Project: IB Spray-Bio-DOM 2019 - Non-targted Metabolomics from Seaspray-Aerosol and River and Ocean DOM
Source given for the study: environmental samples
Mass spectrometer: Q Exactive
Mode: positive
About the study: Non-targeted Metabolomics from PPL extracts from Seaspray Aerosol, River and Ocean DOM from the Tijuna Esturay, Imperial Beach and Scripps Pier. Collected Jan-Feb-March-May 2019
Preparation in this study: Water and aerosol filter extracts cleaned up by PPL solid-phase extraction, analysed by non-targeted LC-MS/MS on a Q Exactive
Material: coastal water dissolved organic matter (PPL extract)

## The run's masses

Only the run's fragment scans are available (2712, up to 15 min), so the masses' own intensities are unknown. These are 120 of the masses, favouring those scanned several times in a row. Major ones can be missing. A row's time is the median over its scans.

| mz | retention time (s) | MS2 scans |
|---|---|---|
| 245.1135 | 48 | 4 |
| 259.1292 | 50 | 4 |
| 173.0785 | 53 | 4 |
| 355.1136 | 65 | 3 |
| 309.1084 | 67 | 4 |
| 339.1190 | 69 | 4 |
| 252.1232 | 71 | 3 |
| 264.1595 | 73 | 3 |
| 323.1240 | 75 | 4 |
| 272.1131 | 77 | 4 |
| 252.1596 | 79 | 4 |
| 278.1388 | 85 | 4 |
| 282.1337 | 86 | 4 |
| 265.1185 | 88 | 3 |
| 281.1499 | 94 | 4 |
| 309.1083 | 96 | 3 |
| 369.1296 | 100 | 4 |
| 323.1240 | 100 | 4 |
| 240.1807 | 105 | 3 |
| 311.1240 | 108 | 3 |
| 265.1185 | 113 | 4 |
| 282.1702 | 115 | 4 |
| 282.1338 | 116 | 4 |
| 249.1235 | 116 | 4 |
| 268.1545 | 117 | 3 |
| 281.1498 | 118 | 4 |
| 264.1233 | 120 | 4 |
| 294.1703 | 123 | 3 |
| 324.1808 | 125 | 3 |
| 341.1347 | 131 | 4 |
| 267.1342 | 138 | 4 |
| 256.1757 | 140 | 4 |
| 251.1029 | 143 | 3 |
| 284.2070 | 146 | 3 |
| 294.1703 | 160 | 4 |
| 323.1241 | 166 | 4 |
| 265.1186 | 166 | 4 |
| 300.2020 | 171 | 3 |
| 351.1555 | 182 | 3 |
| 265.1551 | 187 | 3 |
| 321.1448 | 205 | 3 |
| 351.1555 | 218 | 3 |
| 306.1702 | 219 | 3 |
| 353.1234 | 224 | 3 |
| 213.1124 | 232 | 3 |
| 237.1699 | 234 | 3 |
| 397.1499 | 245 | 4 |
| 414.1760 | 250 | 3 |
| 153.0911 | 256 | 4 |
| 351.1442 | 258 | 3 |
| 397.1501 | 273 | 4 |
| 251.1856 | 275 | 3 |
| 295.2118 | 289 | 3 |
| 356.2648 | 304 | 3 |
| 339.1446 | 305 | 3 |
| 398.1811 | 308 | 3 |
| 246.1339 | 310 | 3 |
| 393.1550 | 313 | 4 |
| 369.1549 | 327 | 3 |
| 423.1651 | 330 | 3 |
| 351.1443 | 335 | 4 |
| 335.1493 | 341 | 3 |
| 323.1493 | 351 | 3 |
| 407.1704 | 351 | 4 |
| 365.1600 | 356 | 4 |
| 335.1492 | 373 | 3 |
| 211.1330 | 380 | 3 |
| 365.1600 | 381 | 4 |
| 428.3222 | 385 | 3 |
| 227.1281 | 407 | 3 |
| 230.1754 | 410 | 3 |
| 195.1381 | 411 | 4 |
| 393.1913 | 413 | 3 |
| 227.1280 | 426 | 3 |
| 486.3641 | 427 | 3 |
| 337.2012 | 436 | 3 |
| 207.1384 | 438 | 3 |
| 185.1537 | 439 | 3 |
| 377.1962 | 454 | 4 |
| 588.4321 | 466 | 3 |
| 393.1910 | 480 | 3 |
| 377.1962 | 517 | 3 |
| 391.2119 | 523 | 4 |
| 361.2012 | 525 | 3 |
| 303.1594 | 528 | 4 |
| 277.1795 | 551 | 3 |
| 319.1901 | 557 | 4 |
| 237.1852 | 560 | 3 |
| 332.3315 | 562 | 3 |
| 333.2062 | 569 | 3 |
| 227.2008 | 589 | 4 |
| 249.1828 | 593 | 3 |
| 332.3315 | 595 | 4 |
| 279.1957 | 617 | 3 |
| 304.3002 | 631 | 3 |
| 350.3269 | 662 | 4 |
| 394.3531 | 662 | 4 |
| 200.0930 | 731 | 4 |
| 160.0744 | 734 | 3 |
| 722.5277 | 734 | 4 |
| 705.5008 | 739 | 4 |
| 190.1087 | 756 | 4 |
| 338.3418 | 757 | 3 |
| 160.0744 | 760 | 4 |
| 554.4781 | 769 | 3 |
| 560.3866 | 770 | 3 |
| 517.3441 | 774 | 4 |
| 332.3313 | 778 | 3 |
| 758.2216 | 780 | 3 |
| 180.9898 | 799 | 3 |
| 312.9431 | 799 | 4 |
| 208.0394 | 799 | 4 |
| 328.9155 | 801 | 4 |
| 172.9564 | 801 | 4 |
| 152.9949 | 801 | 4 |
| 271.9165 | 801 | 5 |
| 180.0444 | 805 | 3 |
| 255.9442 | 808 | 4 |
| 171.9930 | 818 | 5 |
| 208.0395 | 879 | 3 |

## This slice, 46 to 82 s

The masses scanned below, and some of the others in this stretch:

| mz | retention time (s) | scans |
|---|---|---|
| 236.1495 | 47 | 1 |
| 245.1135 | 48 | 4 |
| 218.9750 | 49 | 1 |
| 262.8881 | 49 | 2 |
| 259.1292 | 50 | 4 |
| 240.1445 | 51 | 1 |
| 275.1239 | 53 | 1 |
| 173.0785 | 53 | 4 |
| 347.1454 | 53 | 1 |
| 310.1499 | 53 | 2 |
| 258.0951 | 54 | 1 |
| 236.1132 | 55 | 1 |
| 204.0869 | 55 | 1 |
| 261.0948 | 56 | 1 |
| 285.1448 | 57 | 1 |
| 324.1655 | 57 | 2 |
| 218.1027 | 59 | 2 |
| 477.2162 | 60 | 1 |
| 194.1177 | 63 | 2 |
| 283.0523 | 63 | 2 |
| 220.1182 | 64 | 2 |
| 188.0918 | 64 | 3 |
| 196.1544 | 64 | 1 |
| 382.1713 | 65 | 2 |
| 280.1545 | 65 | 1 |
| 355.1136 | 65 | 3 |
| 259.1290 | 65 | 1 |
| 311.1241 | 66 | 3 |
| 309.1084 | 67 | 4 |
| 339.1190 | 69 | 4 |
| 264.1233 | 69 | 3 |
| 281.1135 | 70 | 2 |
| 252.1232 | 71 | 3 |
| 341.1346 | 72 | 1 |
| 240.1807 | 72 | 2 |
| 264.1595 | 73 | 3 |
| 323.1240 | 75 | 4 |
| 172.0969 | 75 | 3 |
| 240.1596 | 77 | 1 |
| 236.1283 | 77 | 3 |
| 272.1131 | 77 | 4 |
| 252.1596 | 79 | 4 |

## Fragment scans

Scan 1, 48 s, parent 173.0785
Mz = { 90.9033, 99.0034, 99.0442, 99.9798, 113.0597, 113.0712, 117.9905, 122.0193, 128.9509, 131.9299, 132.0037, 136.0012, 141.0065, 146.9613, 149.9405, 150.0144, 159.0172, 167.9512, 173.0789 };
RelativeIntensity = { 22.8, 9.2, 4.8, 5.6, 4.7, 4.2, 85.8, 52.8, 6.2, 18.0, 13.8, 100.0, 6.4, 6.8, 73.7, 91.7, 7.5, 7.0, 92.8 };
Tentative composition C6H14NaO4+. A better scan would help confirm this. Much of the strong signal is not assigned to this ion.

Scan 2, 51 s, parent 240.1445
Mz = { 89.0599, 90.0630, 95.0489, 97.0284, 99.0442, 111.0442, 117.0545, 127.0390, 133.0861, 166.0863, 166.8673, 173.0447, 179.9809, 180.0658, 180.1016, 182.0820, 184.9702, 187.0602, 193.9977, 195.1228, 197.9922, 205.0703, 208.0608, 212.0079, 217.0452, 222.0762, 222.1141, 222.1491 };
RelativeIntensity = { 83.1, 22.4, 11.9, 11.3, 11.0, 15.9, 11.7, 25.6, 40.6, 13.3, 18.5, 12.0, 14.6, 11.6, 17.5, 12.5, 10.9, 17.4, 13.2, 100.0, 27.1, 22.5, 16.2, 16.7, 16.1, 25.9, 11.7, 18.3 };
Tentative composition C9H22NO6+. This spectrum alone may not be enough to confirm it.

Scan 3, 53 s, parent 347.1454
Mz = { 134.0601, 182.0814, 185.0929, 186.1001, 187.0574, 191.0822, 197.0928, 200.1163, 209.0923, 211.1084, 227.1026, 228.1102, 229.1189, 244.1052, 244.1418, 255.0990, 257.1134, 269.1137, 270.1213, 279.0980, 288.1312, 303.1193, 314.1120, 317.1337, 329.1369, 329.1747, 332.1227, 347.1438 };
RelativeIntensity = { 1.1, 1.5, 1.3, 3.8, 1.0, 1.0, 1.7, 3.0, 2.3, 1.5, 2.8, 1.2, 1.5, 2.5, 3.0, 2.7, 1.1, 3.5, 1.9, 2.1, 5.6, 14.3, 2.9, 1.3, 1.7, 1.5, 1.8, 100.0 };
[M+H]+ of C14H22N2O8; a weak lead is Porphyra-334, COC1=C(NC(C(=O)O)C(C)O)CC(O)(CO)CC1=NCC(=O)O or something close to it. Likely class: Carboxylic acids and derivatives.
Assigned peaks:
- 134.0601: C8H8NO+
- 182.0814: C9H12NO3+ loss of C5H11NO5
- 185.0929: C8H13N2O3+ loss of C6H10O5
- 197.0928: C9H13N2O3+ loss of C5H10O5
- 209.0923: C10H13N2O3+ loss of C4H10O5
- 211.1084: C10H15N2O3+ loss of C4H8O5
- 227.1026: C10H15N2O4+ loss of C4H8O4
- 229.1189: C10H17N2O4+ loss of C4H6O4
- 244.1052: C10H16N2O5+•
- 257.1134: C11H17N2O5+ loss of C3H6O3
- 269.1137: C12H17N2O5+ loss of C2H6O3
- 270.1213: C12H18N2O5+•
- 279.0980: C13H15N2O5+
- 288.1312: C12H20N2O6+•
- 303.1193: C12H19N2O7+ loss of C2H4O
- 314.1120: C13H18N2O7+•
- 317.1337: C13H21N2O7+ loss of CH2O
- 332.1227: C13H20N2O8+•
- 347.1438: precursor
Structure candidates for C14H22N2O8 [M+H]+, most likely first:
- Porphyra-334, COC1=C(NC(C(=O)O)C(C)O)CC(O)(CO)CC1=NCC(=O)O 0.31
- other 0.69

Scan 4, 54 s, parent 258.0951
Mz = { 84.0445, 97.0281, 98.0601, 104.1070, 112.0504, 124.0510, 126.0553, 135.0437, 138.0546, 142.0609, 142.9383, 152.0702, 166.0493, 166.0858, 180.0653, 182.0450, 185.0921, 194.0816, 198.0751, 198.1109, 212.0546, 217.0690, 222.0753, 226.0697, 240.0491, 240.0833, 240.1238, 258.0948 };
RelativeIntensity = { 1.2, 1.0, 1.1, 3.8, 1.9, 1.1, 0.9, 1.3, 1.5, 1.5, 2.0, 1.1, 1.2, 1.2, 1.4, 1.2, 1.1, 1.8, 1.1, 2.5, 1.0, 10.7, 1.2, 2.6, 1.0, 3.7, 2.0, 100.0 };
Tentative composition C9H17NNaO6+.
Assigned peaks:
- 84.0445: C4H6NO+ loss of C5H11NaO5
- 97.0281: C5H5O2+
- 98.0601: C5H8NO+ loss of C4H9NaO5
- 104.1070: C5H14NO+ loss of C4H3NaO5
- 126.0553: C6H8NO2+
- 135.0437: C8H7O2+
- 138.0546: C7H8NO2+
- 152.0702: C8H10NO2+
- 166.0493: C8H8NO3+
- 166.0858: C9H12NO2+
- 180.0653: C9H10NO3+
- 217.0690: C7H14NaO6+ loss of C2H3N
- 226.0697: C8H13NNaO5+ loss of CH4O
- 258.0948: precursor
Structure candidates for C9H17NO6 [M+Na]+, most likely first:
- Methyl 2-acetamido-2-deoxy-glucopyranoside, COC1OC(CO)C(O)C(O)C1NC(C)=O 0.10
- CC(=O)NCC1OC(CO)C(O)C(O)C1O 0.04
- COC1C(O)C(CO)OC(O)C1NC(C)=O 0.03
- other 0.83

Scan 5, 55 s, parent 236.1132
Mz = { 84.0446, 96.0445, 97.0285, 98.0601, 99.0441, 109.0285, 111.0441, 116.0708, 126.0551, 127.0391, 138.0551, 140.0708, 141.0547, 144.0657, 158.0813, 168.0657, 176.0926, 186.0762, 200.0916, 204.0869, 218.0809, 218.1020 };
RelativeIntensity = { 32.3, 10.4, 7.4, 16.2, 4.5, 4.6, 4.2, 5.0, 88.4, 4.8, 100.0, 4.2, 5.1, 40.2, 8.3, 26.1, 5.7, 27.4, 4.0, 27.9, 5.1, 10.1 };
Likely Methyl 2-acetamido-2-deoxy-glucopyranoside, COC1OC(CO)C(O)C(O)C1NC(C)=O or a close isomer (C9H17NO6, [M+H]+). Likely class: Organooxygen compounds.
Assigned peaks:
- 84.0446: C4H6NO+ loss of C5H12O5
- 96.0445: C5H6NO+
- 97.0285: C5H5O2+
- 98.0601: C5H8NO+ loss of C4H10O5
- 99.0441: C5H7O2+ loss of C4H11NO4
- 109.0285: C6H5O2+
- 111.0441: C6H7O2+
- 116.0708: C5H10NO2+ loss of C4H8O4
- 126.0551: C6H8NO2+
- 127.0391: C6H7O3+
- 138.0551: C7H8NO2+
- 140.0708: C7H10NO2+
- 141.0547: C7H9O3+
- 144.0657: C6H10NO3+ loss of C3H8O3
- 158.0813: C7H12NO3+ loss of C2H6O3
- 168.0657: C8H10NO3+
- 176.0926: C7H14NO4+ loss of C2H4O2
- 186.0762: C8H12NO4+
- 200.0916: C9H14NO4+ loss of 2 H2O
- 204.0869: C8H14NO5+ loss of CH4O
- 218.1020: C9H16NO5+ loss of H2O

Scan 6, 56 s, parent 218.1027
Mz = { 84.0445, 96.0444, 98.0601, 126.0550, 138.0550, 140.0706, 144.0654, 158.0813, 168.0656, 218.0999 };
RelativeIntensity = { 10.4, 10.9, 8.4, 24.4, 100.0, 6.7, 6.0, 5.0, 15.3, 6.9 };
Elutes with scan 5, and the two masses fit one molecule, C9H17NO6, as [M+H]+ there and [M+H-H2O]+ here. Going by this scan only: [M+H-H2O]+ of C9H17NO6; a weak lead is COC1C(CO)OC(O)C(NC(C)=O)C1O or something close to it. Likely class: Organooxygen compounds.
Assigned peaks:
- 84.0445: C4H6NO+ loss of C5H10O4
- 96.0444: C5H6NO+ loss of C4H10O4
- 98.0601: C5H8NO+ loss of C4H8O4
- 126.0550: C6H8NO2+ loss of C3H8O3
- 138.0550: C7H8NO2+
- 140.0706: C7H10NO2+ loss of C2H6O3
- 144.0654: C6H10NO3+ loss of C3H6O2
- 158.0813: C7H12NO3+ loss of C2H4O2
- 168.0656: C8H10NO3+
- 218.0999: precursor
Structure candidates for C9H17NO6 [M+H-H2O]+, most likely first:
- COC1C(CO)OC(O)C(NC(C)=O)C1O 0.16
- COC1C(O)C(CO)OC(O)C1NC(C)=O 0.16
- COCC1OC(O)C(NC(C)=O)C(O)C1O 0.09
- Methyl 2-acetamido-2-deoxy-glucopyranoside, COC1OC(CO)C(O)C(O)C1NC(C)=O 0.07
- other 0.52

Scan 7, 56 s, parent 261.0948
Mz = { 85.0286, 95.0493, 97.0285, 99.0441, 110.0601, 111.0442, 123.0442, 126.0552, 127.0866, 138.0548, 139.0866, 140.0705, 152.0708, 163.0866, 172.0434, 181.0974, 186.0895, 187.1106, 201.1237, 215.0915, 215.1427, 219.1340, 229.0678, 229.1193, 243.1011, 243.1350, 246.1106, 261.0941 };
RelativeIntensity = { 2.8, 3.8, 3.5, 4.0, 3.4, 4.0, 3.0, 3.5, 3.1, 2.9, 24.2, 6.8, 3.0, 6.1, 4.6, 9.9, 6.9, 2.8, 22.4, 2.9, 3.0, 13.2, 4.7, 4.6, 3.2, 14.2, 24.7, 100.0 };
Tentative composition C9H18NaO7+.

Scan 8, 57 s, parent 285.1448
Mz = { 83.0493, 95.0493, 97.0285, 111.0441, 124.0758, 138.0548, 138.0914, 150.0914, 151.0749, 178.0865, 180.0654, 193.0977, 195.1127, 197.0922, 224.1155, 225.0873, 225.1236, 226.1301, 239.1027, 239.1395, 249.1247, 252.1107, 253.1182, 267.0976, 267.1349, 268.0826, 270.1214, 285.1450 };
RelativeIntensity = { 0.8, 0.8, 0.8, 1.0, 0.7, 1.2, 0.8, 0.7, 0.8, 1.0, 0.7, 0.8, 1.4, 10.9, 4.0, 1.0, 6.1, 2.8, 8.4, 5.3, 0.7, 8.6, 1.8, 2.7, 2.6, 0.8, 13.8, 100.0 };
[M+H]+ of C13H20N2O5, probably Palythene, CC=CNC1=C(OC)C(=NCC(=O)O)CC(O)(CO)C1. Likely class: Carboxylic acids and derivatives.
Assigned peaks:
- 83.0493: C5H7O+
- 95.0493: C6H7O+ loss of C7H14N2O4
- 97.0285: C5H5O2+ loss of C8H16N2O3
- 111.0441: C6H7O2+ loss of C7H14N2O3
- 124.0758: C7H10NO+ loss of C6H11NO4
- 138.0548: C7H8NO2+ loss of C6H13NO3
- 138.0914: C8H12NO+ loss of C5H9NO4
- 150.0914: C9H12NO+ loss of C4H9NO4
- 151.0749: C9H11O2+ loss of C4H10N2O3
- 178.0865: C10H12NO2+ loss of C3H9NO3
- 180.0654: C9H10NO3+ loss of C4H11NO2
- 193.0977: C10H13N2O2+ loss of C3H8O3
- 195.1127: C10H15N2O2+ loss of C3H6O3
- 197.0922: C9H13N2O3+ loss of C4H8O2
- 224.1155: C11H16N2O3+•
- 225.0873: C10H13N2O4+ loss of C3H8O
- 225.1236: C11H17N2O3+ loss of C2H4O2
- 239.1027: C11H15N2O4+ loss of C2H6O
- 239.1395: C12H19N2O3+ loss of CH2O2
- 252.1107: C12H16N2O4+•
- 253.1182: C12H17N2O4+ loss of CH4O
- 267.1349: C13H19N2O4+ loss of H2O
- 270.1214: C12H18N2O5+•
- 285.1450: precursor
Structure candidates for C13H20N2O5 [M+H]+, most likely first:
- Palythene, CC=CNC1=C(OC)C(=NCC(=O)O)CC(O)(CO)C1 0.74
- other 0.26

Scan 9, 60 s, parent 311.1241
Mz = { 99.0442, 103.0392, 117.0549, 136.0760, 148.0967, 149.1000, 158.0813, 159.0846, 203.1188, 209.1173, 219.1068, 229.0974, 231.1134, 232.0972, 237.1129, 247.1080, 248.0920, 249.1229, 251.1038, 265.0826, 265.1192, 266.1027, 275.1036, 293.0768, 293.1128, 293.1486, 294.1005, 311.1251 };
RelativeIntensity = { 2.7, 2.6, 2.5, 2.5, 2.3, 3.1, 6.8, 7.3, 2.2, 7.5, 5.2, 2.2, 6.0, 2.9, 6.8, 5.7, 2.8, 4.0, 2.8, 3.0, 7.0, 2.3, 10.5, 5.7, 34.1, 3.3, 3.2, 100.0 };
C14H19N2O6+; most likely C14H18N2O6 as [M+H]+. No structure assigned.
Assigned peaks:
- 99.0442: C5H7O2+
- 103.0392: C4H7O3+
- 117.0549: C5H9O3+ loss of C9H10N2O3
- 136.0760: C8H10NO+ loss of C6H9NO5
- 148.0967: C6H14NO3+ loss of C8H5NO3
- 158.0813: C7H12NO3+ loss of C7H7NO3
- 203.1188: C12H15N2O+ loss of C2H4O5
- 209.1173: C12H17O3+ loss of C2H2N2O3
- 229.0974: C13H13N2O2+
- 231.1134: C13H15N2O2+ loss of CH4O4
- 232.0972: C13H14NO3+ loss of CH5NO3
- 237.1129: C13H17O4+ loss of CH2N2O2
- 247.1080: C13H15N2O3+ loss of CH2O2 + H2O
- 248.0920: C13H14NO4+ loss of CH5NO2
- 249.1229: C13H17N2O3+ loss of CH2O3
- 251.1038: C12H15N2O4+ loss of C2H4O2
- 265.0826: C12H13N2O5+ loss of C2H6O
- 265.1192: C13H17N2O4+ loss of CH2O2
- 266.1027: C13H16NO5+ loss of CH3NO
- 275.1036: C14H15N2O4+ loss of 2 H2O
- 293.1128: C14H17N2O5+ loss of H2O
- 311.1251: precursor

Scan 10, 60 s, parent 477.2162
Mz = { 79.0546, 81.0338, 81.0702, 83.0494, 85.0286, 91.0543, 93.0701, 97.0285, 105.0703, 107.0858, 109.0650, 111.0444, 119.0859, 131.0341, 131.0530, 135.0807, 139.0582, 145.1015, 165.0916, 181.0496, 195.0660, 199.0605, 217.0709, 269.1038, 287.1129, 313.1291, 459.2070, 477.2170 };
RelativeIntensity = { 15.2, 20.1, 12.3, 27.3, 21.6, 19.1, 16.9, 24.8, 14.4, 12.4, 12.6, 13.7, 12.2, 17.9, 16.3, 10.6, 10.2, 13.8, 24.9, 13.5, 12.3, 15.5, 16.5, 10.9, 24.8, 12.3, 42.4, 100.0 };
Candidate ion formulas, none certain: C22H39O7P2+ 0.62. Top candidate: [M+H]+ of C22H38O7P2. Assuming C22H39O7P2+: assigned ions: 459.2070 C22H37O6P2+, 195.0660 C10H11O4+, 181.0496 C9H9O4+, 165.0916 C10H13O2+, 145.1015 C11H13+, 135.0807 C9H11O+, 131.0341 C5H7O4+, 119.0859 C9H11+, 111.0444 C6H7O2+, 109.0650 C7H9O+, 107.0858 C8H11+, 105.0703 C8H9+, 97.0285 C5H5O2+, 93.0701 C7H9+, 91.0543 C7H7+, 85.0286 C4H5O2+, 83.0494 C5H7O+, 81.0702 C6H9+, 81.0338 C5H5O+, 79.0546 C6H7+. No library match.

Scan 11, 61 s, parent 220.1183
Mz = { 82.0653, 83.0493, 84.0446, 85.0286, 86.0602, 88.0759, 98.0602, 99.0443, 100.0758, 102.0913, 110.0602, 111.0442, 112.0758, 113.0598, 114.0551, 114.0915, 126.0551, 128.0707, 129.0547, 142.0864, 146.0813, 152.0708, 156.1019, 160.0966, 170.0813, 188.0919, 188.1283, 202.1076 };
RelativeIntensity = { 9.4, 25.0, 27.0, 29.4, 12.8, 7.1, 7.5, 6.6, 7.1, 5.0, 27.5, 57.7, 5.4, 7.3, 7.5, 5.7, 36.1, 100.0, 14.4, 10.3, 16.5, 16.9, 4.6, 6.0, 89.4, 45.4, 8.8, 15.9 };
C9H18NO5+; most likely C9H17NO5 as [M+H]+. No structure assigned. Likely class: Organooxygen compounds.
Assigned peaks:
- 82.0653: C5H8N+ loss of C4H10O5
- 83.0493: C5H7O+ loss of C4H11NO4
- 84.0446: C4H6NO+ loss of C5H12O4
- 85.0286: C4H5O2+ loss of C5H13NO3
- 86.0602: C4H8NO+ loss of C5H10O4
- 88.0759: C4H10NO+ loss of C5H8O4
- 98.0602: C5H8NO+ loss of C4H10O4
- 99.0443: C5H7O2+ loss of C4H11NO3
- 100.0758: C5H10NO+ loss of C4H8O4
- 102.0913: C5H12NO+ loss of C4H6O4
- 110.0602: C6H8NO+
- 111.0442: C6H7O2+
- 112.0758: C6H10NO+ loss of C3H8O4
- 113.0598: C6H9O2+ loss of C3H9NO3
- 114.0551: C5H8NO2+ loss of C4H10O3
- 114.0915: C6H12NO+ loss of C3H6O4
- 126.0551: C6H8NO2+
- 128.0707: C6H10NO2+ loss of C3H8O3
- 129.0547: C6H9O3+ loss of C3H9NO2
- 142.0864: C7H12NO2+ loss of C2H6O3
- 146.0813: C6H12NO3+ loss of C3H6O2
- 152.0708: C8H10NO2+
- 156.1019: C8H14NO2+ loss of CH2O2 + H2O
- 160.0966: C7H14NO3+ loss of C2H4O2
- 170.0813: C8H12NO3+
- 188.0919: C8H14NO4+ loss of CH4O
- 202.1076: C9H16NO4+ loss of H2O

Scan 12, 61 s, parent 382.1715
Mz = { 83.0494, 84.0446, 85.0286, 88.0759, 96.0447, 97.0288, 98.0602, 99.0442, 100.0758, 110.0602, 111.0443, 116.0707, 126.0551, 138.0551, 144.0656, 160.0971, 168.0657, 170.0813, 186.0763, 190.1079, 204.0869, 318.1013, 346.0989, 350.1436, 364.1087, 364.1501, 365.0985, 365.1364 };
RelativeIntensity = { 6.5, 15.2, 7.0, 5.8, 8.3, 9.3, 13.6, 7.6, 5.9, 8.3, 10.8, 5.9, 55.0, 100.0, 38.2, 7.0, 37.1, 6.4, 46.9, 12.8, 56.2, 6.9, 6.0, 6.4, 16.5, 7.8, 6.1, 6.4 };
C15H28NO10+; most likely C15H27NO10 as [M+H]+. No structure assigned. Likely class: Organooxygen compounds.
Assigned peaks:
- 83.0494: C5H7O+
- 84.0446: C4H6NO+
- 85.0286: C4H5O2+
- 88.0759: C4H10NO+
- 96.0447: C5H6NO+
- 97.0288: C5H5O2+
- 98.0602: C5H8NO+
- 99.0442: C5H7O2+
- 100.0758: C5H10NO+
- 110.0602: C6H8NO+
- 111.0443: C6H7O2+
- 116.0707: C5H10NO2+
- 126.0551: C6H8NO2+
- 138.0551: C7H8NO2+
- 144.0656: C6H10NO3+
- 160.0971: C7H14NO3+
- 168.0657: C8H10NO3+
- 170.0813: C8H12NO3+
- 186.0763: C8H12NO4+ loss of C7H16O6
- 190.1079: C8H16NO4+ loss of C7H12O6
- 204.0869: C8H14NO5+ loss of C7H14O5

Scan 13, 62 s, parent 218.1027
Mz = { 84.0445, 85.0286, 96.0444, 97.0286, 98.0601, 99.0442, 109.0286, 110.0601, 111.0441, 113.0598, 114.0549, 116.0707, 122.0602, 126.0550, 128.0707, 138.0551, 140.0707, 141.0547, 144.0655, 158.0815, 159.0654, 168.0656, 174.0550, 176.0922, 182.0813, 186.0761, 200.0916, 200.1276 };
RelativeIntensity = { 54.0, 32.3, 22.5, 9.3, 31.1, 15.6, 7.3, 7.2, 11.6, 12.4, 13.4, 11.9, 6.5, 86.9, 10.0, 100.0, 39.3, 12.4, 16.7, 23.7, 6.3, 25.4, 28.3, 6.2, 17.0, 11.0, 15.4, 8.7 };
Appears at about the same time as scan 5, and the two masses fit one molecule, C9H17NO6, as [M+H]+ there and [M+H-H2O]+ here. So this ion is probably C9H16NO5+.
Assigned peaks:
- 84.0445: C4H6NO+ loss of C5H10O4
- 85.0286: C4H5O2+ loss of C5H11NO3
- 96.0444: C5H6NO+ loss of C4H10O4
- 97.0286: C5H5O2+ loss of C4H11NO3
- 98.0601: C5H8NO+ loss of C4H8O4
- 99.0442: C5H7O2+ loss of C4H9NO3
- 109.0286: C6H5O2+
- 110.0601: C6H8NO+ loss of C3H8O4
- 111.0441: C6H7O2+ loss of C3H9NO3
- 113.0598: C6H9O2+ loss of C3H7NO3
- 114.0549: C5H8NO2+ loss of C4H8O3
- 116.0707: C5H10NO2+ loss of C4H6O3
- 122.0602: C7H8NO+
- 126.0550: C6H8NO2+ loss of C3H8O3
- 128.0707: C6H10NO2+ loss of C3H6O3
- 138.0551: C7H8NO2+
- 140.0707: C7H10NO2+ loss of C2H6O3
- 141.0547: C7H9O3+ loss of C2H7NO2
- 144.0655: C6H10NO3+ loss of C3H6O2
- 158.0815: C7H12NO3+ loss of C2H4O2
- 159.0654: C7H11O4+ loss of C2H5NO
- 168.0656: C8H10NO3+
- 176.0922: C7H14NO4+ loss of C2H2O
- 182.0813: C9H12NO3+ loss of 2 H2O
- 186.0761: C8H12NO4+ loss of CH4O
- 200.0916: C9H14NO4+ loss of H2O

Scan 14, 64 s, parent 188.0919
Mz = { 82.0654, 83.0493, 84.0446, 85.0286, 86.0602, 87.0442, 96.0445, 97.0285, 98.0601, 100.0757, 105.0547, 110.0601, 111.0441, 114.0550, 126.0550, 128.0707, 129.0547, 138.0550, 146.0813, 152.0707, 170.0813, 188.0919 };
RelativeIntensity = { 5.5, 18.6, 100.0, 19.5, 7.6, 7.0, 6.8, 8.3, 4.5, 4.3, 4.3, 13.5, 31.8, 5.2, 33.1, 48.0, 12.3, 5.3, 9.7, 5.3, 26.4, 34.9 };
Composition C8H14NO4+; not identified further. Likely class: Organooxygen compounds. Possibly formed in the source.
Assigned peaks:
- 82.0654: C5H8N+ loss of C3H6O4
- 83.0493: C5H7O+ loss of C3H7NO3
- 84.0446: C4H6NO+ loss of C4H8O3
- 85.0286: C4H5O2+ loss of C4H9NO2
- 86.0602: C4H8NO+ loss of C4H6O3
- 87.0442: C4H7O2+ loss of C4H7NO2
- 96.0445: C5H6NO+ loss of C3H8O3
- 97.0285: C5H5O2+ loss of C3H9NO2
- 98.0601: C5H8NO+ loss of C3H6O3
- 100.0757: C5H10NO+ loss of C3H4O3
- 105.0547: C4H9O3+ loss of C4H5NO
- 110.0601: C6H8NO+ loss of C2H6O3
- 111.0441: C6H7O2+ loss of C2H7NO2
- 114.0550: C5H8NO2+ loss of C3H6O2
- 126.0550: C6H8NO2+ loss of C2H6O2
- 128.0707: C6H10NO2+ loss of C2H4O2
- 129.0547: C6H9O3+ loss of C2H5NO
- 138.0550: C7H8NO2+
- 146.0813: C6H12NO3+ loss of C2H2O
- 152.0707: C8H10NO2+ loss of 2 H2O
- 170.0813: C8H12NO3+ loss of H2O
- 188.0919: precursor

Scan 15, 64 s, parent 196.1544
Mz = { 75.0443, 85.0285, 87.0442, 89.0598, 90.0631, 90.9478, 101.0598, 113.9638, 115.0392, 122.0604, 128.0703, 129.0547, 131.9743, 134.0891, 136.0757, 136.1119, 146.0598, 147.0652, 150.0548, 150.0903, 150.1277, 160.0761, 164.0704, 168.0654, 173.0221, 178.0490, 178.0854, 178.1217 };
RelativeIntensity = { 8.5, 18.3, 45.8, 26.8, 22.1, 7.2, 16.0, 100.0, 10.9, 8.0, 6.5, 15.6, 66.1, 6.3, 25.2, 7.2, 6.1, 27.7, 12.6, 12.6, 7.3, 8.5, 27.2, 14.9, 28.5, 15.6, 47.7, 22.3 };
Composition C8H22NO4+; not identified further. Another ion of the same compound would help confirm this.

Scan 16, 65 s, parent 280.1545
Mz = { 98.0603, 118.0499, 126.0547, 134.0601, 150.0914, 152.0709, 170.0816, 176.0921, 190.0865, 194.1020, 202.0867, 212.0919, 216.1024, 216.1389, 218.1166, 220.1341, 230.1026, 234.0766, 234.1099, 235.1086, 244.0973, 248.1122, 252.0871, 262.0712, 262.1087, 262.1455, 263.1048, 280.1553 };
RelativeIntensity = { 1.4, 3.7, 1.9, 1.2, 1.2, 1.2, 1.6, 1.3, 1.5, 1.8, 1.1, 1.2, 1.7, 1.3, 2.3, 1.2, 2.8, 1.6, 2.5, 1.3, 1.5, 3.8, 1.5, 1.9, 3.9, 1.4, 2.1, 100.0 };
Tentative composition C15H22NO4+. A better scan would help confirm this.
Assigned peaks:
- 98.0603: C5H8NO+ loss of C10H14O3
- 118.0499: C4H8NO3+ loss of C11H14O
- 126.0547: C6H8NO2+ loss of C9H14O2
- 134.0601: C8H8NO+ loss of C7H14O3
- 150.0914: C9H12NO+ loss of C6H10O3
- 152.0709: C8H10NO2+ loss of C7H12O2
- 170.0816: C8H12NO3+ loss of C7H10O
- 176.0921: C7H14NO4+ loss of C8H8
- 190.0865: C11H12NO2+ loss of C4H10O2
- 202.0867: C12H12NO2+
- 212.0919: C10H14NO4+ loss of C5H8
- 216.1024: C13H14NO2+
- 216.1389: C14H18NO+ loss of CH2O2 + H2O
- 220.1341: C13H18NO2+ loss of C2H4O2
- 280.1553: precursor

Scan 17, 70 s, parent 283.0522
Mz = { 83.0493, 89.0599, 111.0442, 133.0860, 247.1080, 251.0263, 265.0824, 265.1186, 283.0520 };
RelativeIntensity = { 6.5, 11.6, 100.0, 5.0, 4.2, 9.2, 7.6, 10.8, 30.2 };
Candidate ion formulas, none certain: C17H12ClO2+ 0.71. Assuming C17H12ClO2+: fragment formulas: 251.0263 C16H8ClO+, 111.0442 C6H7O2+, 83.0493 C5H7O+. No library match.

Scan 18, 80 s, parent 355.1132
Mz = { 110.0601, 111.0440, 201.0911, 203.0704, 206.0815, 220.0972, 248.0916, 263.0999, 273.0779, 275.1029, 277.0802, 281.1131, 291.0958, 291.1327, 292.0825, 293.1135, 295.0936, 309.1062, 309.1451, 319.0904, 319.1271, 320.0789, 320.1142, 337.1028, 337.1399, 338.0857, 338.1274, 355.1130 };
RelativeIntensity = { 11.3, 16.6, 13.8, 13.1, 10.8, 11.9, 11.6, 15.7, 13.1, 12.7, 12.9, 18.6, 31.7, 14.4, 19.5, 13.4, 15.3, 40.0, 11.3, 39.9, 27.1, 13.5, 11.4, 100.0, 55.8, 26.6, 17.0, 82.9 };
C15H19N2O8+; most likely C15H18N2O8 as [M+H]+. No structure assigned.
Assigned peaks:
- 110.0601: C6H8NO+
- 111.0440: C6H7O2+
- 201.0911: C13H13O2+ loss of C2H6N2O6
- 203.0704: C12H11O3+ loss of C3H8N2O5
- 206.0815: C11H12NO3+ loss of C4H7NO5
- 220.0972: C12H14NO3+ loss of C3H5NO5
- 248.0916: C13H14NO4+ loss of C2H5NO4
- 275.1029: C14H15N2O4+ loss of CH4O4
- 277.0802: C10H15NO8+•
- 281.1131: C13H17N2O5+ loss of C2H2O3
- 291.0958: C11H17NO8+•
- 292.0825: C14H14NO6+ loss of CH5NO2
- 293.1135: C14H17N2O5+ loss of CH2O3
- 295.0936: C13H15N2O6+ loss of C2H4O2
- 337.1028: C15H17N2O7+ loss of H2O
- 355.1130: precursor

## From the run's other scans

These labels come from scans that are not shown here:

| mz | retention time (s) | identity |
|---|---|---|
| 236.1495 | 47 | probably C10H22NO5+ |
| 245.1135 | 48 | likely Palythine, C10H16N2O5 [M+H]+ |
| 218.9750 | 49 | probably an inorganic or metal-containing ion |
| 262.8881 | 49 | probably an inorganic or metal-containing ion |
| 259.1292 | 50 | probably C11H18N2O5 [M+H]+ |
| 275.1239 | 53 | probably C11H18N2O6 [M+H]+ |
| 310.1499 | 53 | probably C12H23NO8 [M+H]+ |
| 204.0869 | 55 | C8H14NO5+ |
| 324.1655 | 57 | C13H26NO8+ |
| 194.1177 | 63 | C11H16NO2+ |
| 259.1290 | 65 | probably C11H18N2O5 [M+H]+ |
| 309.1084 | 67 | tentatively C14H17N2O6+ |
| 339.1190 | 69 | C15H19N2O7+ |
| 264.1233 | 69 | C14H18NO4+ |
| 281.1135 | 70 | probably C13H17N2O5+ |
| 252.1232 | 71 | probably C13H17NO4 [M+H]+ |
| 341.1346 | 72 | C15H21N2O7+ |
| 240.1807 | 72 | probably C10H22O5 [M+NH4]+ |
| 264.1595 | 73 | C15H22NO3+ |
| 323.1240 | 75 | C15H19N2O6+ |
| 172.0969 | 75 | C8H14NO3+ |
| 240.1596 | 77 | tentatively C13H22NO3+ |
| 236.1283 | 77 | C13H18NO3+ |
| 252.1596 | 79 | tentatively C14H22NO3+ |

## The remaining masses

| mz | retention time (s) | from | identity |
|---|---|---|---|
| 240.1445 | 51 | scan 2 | tentatively C9H22NO6+ |
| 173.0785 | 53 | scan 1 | tentatively C6H14NaO4+ (the spectrum may be mixed) |
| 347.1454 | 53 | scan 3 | tentatively Porphyra-334 or an isomer, C14H22N2O8 [M+H]+ |
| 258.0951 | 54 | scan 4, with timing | probably [M+Na]+ of the molecule that gives 236.1132 (likely Methyl 2-acetamido-2-deoxy-glucopyranoside or an isomer) |
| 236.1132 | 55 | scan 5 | likely Methyl 2-acetamido-2-deoxy-glucopyranoside or an isomer, C9H17NO6 [M+H]+ |
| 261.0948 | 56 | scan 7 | tentatively C9H18NaO7+ |
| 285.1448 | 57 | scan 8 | likely Palythene, C13H20N2O5 [M+H]+ |
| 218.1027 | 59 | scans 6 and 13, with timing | tentatively COC1C(CO)OC(O)C(NC(C)=O)C1O or an isomer, C9H17NO6 [M+H-H2O]+, though it may just be [M+H-H2O]+ of the molecule that gives 236.1132 (likely Methyl 2-acetamido-2-deoxy-glucopyranoside or an isomer) |
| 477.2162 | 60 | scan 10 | no label |
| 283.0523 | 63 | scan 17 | no label |
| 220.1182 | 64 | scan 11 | probably C9H17NO5 [M+H]+ |
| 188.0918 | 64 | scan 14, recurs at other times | C8H14NO4+ (perhaps background, or a peak's tail) |
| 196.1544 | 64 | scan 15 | probably C8H22NO4+ |
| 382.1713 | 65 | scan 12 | probably C15H27NO10 [M+H]+ |
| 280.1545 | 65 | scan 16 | tentatively C15H22NO4+ |
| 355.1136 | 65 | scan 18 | probably C15H18N2O8 [M+H]+ |
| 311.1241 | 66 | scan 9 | probably C14H18N2O6 [M+H]+ |
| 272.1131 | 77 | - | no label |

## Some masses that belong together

- At 55 s, 2 masses probably come from one molecule, likely Methyl 2-acetamido-2-deoxy-glucopyranoside or an isomer (C9H17NO6): 236.1132 [M+H]+ and 258.0951 [M+Na]+.